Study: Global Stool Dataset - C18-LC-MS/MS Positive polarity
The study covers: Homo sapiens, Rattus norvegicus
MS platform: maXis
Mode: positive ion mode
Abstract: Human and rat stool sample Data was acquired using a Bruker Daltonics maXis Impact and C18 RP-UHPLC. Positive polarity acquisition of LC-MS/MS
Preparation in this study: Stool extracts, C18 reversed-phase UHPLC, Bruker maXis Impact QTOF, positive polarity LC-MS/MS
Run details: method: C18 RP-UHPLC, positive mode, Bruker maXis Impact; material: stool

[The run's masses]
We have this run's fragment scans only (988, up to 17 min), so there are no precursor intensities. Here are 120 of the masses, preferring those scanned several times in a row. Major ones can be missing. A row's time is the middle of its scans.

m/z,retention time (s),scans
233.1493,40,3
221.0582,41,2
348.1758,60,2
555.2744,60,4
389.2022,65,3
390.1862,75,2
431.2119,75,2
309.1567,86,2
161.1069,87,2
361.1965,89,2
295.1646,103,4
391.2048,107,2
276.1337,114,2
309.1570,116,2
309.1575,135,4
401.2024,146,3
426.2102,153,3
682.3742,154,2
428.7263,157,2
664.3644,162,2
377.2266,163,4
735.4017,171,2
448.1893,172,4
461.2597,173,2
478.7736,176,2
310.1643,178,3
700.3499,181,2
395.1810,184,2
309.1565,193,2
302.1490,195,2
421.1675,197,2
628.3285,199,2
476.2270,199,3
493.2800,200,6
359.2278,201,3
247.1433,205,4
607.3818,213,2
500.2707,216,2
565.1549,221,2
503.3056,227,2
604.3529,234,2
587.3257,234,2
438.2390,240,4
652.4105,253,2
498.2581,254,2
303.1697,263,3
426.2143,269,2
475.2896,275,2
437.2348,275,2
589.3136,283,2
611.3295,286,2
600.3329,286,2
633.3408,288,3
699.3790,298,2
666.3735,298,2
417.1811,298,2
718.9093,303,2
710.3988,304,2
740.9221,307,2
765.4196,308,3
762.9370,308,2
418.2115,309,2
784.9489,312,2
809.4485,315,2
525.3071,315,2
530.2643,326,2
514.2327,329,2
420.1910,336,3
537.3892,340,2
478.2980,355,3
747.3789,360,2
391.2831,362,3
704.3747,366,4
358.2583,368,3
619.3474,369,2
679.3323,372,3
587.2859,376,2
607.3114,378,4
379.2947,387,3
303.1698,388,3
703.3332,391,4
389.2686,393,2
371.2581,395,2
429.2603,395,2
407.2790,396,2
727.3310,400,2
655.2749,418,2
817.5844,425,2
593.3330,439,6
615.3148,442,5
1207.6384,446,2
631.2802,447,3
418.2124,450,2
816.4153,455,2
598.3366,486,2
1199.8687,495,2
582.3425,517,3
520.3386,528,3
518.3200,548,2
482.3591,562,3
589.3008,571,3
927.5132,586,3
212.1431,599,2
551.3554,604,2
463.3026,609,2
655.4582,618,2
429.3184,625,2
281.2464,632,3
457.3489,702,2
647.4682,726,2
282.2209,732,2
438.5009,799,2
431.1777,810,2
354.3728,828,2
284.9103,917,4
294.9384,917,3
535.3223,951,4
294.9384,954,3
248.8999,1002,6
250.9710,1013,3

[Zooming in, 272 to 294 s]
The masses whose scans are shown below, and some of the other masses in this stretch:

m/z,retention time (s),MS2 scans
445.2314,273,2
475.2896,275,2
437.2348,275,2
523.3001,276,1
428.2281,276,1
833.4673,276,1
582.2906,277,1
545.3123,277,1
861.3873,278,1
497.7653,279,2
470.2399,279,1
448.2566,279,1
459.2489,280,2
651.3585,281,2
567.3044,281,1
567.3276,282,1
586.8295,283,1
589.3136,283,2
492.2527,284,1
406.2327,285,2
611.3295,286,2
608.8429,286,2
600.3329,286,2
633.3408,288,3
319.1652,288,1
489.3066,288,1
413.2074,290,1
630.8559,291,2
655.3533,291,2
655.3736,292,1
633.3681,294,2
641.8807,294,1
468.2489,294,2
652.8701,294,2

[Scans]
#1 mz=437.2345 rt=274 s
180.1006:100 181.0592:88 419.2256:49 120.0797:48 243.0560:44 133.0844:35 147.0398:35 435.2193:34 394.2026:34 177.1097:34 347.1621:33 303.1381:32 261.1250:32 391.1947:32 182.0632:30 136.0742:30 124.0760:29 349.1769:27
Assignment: Fragments with one fitting formula: 124.0760 C7H10NO+, 120.0797 C8H10N+. Often a marker: 120.0797 (phenylalanine immonium); isomers are possible.

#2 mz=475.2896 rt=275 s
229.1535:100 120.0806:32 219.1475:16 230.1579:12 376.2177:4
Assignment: Fragment formulas: 229.1535 C11H21N2O3+, 219.1475 C13H19N2O+, 120.0806 C8H10N+. Likely formula C25H38N4O5 ([M+H]+, ion C25H39N4O5+). Estimated probability 0.96.
Chance of each structure for C25H38N4O5 [M+H]+:
  CCC(C)C(NC(=O)C1CCCN1C(=O)C(Cc1ccccc1)NC(=O)C(N)C(C)C)C(=O)O (in silico): 12%
  CC(C)CC(NC(=O)C1CCCN1C(=O)C(Cc1ccccc1)NC(=O)C(N)C(C)C)C(=O)O (in silico): 5%
  none of these: 83%

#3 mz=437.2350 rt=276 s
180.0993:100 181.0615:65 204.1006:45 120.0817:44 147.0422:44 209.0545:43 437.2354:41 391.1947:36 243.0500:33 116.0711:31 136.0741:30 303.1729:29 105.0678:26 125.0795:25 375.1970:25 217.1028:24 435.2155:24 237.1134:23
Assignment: Fragments with one fitting formula: 116.0711 C5H10NO2+.

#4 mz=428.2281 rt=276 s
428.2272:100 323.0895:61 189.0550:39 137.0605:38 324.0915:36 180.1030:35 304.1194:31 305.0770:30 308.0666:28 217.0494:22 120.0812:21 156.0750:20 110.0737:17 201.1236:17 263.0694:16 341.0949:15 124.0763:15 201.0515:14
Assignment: Tentative composition C21H34NO8+. This spectrum alone may not be enough to confirm it. Much of the strong signal is not assigned to this ion.

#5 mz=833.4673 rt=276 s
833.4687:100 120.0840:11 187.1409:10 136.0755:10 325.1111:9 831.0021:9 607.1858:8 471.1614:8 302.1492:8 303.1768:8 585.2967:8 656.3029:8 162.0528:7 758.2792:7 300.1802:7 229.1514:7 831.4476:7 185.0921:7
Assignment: Tentative composition C36H74NaO19+. Another ion of the same compound would help confirm this.

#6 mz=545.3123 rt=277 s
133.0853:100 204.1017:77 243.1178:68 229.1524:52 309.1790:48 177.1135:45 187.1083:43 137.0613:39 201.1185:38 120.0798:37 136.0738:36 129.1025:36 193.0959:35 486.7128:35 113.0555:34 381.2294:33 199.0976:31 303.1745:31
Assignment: Fragments with one fitting formula: 129.1025 C6H13N2O+, 120.0798 C8H10N+. Often a marker: 120.0798 (phenylalanine immonium); isomers are possible.

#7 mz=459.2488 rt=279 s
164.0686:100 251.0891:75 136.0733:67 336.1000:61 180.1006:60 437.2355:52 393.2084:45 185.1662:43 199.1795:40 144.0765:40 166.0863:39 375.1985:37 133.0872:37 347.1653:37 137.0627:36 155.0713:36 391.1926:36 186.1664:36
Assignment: No confident match or formula.

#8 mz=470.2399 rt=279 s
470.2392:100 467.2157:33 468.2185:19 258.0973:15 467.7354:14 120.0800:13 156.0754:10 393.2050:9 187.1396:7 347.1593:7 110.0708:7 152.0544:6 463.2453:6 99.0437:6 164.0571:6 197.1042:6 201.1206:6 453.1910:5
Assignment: Fragments with one fitting formula: 156.0754 C6H10N3O2+, 120.0800 C8H10N+. Often a marker: 120.0800 (phenylalanine immonium); isomers are possible.

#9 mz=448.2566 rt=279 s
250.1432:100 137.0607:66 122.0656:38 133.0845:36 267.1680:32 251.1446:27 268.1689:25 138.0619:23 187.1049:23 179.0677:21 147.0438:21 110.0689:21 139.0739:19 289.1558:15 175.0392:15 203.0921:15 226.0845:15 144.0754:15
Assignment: Fragments with one fitting formula: 144.0754 C5H10N3O2+.

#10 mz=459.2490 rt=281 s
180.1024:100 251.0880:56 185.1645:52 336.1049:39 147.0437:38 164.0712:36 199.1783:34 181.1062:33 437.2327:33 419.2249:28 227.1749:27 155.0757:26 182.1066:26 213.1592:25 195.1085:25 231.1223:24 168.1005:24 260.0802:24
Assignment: Not annotated.

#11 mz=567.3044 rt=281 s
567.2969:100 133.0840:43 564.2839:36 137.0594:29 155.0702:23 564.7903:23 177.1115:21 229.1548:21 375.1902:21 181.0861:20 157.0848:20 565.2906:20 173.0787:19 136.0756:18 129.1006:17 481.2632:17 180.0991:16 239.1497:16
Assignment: Fragments with one fitting formula: 155.0702 C8H11O3+, 136.0756 C8H10NO+. Often a marker: 136.0756 (tyrosine immonium); isomers are possible.

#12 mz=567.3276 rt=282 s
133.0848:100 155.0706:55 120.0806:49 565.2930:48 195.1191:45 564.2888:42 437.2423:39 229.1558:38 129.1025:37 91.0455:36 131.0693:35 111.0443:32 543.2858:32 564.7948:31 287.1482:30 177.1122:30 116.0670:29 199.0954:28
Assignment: Fragments with one fitting formula: 155.0706 C8H11O3+, 129.1025 C6H13N2O+, 120.0806 C8H10N+, 111.0443 C6H7O2+. Often a marker: 120.0806 (phenylalanine immonium); isomers are possible.

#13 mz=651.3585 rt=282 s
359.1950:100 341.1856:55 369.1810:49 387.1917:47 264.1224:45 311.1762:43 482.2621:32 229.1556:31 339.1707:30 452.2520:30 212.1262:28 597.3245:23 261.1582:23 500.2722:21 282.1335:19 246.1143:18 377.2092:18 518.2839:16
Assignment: Fragment formulas: 359.1950 C20H27N2O4+, 341.1856 C20H25N2O3+. Likely formula C32H50N4O10 ([M+H]+, ion C32H51N4O10+). Estimated probability 0.92. Class: Carboxylic acids and derivatives.
Chance of each structure for C32H50N4O10 [M+H]+:
  CC(C)CC(NC(=O)C(Cc1ccccc1)NCC(=O)C(O)C(O)C(O)CO)C(=O)NC(CC(C)C)C(=O)N1CCCC1C(=O)O (in silico): 18%
  none of these: 82%

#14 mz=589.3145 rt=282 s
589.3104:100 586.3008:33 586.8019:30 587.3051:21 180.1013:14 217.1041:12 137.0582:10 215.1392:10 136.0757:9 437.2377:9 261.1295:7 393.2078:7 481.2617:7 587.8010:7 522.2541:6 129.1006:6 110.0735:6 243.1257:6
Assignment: Fragments with one fitting formula: 136.0757 C8H10NO+. Often a marker: 136.0757 (tyrosine immonium); isomers are possible.

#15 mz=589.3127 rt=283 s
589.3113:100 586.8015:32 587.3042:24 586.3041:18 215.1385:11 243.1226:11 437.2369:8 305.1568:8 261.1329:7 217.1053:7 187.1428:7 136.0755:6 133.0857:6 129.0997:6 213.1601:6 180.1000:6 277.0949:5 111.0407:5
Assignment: Fragments with one fitting formula: 136.0755 C8H10NO+, 133.0857 C6H13O3+. Often a marker: 136.0755 (tyrosine immonium), 133.0857 (polyethylene glycol unit); isomers are possible.

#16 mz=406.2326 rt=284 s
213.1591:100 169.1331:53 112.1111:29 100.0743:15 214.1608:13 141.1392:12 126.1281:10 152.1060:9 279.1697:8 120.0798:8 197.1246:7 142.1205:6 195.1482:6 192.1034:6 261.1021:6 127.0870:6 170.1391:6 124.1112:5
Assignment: Tentative composition C21H32N3O5+. Estimated probability 0.71.

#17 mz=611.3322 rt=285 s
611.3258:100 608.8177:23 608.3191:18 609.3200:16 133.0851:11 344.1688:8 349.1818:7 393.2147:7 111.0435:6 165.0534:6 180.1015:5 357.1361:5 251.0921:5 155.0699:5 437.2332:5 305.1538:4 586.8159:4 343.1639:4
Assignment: Fragments with one fitting formula: 155.0699 C8H11O3+.

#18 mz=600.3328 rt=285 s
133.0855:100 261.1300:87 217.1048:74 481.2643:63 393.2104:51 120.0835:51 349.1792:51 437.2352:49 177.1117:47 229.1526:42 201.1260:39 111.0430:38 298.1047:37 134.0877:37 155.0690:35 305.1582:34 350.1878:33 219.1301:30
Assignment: No annotation.

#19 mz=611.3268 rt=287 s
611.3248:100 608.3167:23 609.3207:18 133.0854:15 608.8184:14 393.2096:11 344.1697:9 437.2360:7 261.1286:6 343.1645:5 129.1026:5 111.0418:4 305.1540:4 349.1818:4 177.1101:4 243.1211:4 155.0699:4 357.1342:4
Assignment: Fragments with one fitting formula: 155.0699 C8H11O3+, 129.1026 C6H13N2O+.

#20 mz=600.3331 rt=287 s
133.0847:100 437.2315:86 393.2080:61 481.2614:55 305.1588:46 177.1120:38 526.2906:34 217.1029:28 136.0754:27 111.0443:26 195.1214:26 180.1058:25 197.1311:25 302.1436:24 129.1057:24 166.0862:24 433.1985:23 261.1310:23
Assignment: Fragments with one fitting formula: 136.0754 C8H10NO+, 111.0443 C6H7O2+. Often a marker: 136.0754 (tyrosine immonium); isomers are possible.

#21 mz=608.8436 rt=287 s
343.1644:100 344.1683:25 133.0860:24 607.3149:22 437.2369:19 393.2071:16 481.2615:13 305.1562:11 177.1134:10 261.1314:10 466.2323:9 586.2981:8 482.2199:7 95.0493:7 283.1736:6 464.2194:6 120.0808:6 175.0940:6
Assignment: Fragments with one fitting formula: 133.0860 C6H13O3+, 120.0808 C8H10N+, 95.0493 C6H7O+. Often a marker: 133.0860 (polyethylene glycol unit); isomers are possible.

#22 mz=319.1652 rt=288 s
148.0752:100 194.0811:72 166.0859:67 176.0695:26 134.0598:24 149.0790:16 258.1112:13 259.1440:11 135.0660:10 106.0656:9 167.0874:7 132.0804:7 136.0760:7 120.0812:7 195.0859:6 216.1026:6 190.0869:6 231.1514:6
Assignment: Neutral losses: C2H4O2 to 259.1440. Fragments: 194.0811 C10H12NO3+, 176.0695 C10H10NO2+, 166.0859 C9H12NO2+, 148.0752 C9H10NO+. Likely formula C17H22N2O4 ([M+H]+, ion C17H23N2O4+). Estimated probability 0.86.

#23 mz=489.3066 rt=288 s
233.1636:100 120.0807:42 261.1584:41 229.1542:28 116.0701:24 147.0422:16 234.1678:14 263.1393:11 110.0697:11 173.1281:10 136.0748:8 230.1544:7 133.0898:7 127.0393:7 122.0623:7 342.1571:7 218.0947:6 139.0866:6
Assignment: Assigned ions: 261.1584 C15H21N2O2+, 233.1636 C14H21N2O+, 229.1542 C11H21N2O3+, 120.0807 C8H10N+. Likely formula C26H40N4O5 ([M+H]+, ion C26H41N4O5+). Estimated probability 0.76.

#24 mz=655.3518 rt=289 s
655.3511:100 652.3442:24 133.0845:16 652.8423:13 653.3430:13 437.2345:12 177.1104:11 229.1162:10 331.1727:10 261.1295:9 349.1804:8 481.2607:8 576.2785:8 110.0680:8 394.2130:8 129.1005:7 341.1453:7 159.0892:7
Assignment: No annotation.

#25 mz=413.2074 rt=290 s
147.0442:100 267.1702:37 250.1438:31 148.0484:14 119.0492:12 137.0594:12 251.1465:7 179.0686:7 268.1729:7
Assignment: Fragment formulas: 267.1702 C14H23N2O3+, 250.1438 C14H20NO3+, 147.0442 C9H7O2+. Likely formula C23H28N2O5 ([M+H]+, ion C23H29N2O5+). Estimated probability 0.80.

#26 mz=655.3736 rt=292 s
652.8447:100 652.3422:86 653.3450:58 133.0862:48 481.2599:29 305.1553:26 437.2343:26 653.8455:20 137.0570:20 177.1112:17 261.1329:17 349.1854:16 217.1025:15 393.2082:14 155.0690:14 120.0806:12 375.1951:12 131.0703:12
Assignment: Fragments with one fitting formula: 133.0862 C6H13O3+, 131.0703 C6H11O3+, 120.0806 C8H10N+. Often a marker: 133.0862 (polyethylene glycol unit); isomers are possible.

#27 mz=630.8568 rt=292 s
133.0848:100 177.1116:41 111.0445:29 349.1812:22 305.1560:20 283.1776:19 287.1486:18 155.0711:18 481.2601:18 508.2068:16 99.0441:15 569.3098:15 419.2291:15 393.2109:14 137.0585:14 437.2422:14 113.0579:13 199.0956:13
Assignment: Fragments with one fitting formula: 111.0445 C6H7O2+, 99.0441 C5H7O2+.

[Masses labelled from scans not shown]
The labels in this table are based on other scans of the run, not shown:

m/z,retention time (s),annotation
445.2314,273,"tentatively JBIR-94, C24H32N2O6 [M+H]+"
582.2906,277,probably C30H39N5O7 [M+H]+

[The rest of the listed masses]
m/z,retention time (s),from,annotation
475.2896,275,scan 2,probably C25H38N4O5 [M+H]+
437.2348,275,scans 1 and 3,unknown
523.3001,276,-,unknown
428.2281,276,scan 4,tentatively C21H34NO8+ (the spectrum may be mixed)
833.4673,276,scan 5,"tentatively C36H74NaO19+, in a PEG-type series, so probably a contaminant"
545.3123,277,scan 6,unknown
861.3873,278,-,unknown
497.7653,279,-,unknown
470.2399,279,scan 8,unknown
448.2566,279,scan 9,unknown
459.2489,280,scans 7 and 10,unknown
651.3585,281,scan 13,probably C32H50N4O10 [M+H]+
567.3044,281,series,"likely a PEG-type polymer or detergent, in a series 44.026 Da apart in neutral mass"
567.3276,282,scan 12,unknown
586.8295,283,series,"likely a PEG-type polymer or detergent, in a series 44.026 Da apart in neutral mass"
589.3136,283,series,"likely a PEG-type polymer or detergent, in a series 44.026 Da apart in neutral mass"
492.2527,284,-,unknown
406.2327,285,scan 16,tentatively C21H32N3O5+
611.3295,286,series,"likely a PEG-type polymer or detergent, in a series 44.026 Da apart in neutral mass"
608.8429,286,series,"likely a PEG-type polymer or detergent, in a series 44.026 Da apart in neutral mass"
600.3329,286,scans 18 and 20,unknown
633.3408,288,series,"likely a PEG-type polymer or detergent, in a series 44.026 Da apart in neutral mass"
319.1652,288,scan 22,probably C17H22N2O4 [M+H]+
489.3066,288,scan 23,probably C26H40N4O5 [M+H]+
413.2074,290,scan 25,probably C23H28N2O5 [M+H]+
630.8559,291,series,"likely a PEG-type polymer or detergent, in a series 44.026 Da apart in neutral mass"
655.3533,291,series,"likely a PEG-type polymer or detergent, in a series 44.026 Da apart in neutral mass"
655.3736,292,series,"likely a PEG-type polymer or detergent, in a series 44.026 Da apart in neutral mass"
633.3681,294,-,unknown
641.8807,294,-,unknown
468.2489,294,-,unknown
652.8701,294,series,"likely a PEG-type polymer or detergent, in a series 44.026 Da apart in neutral mass"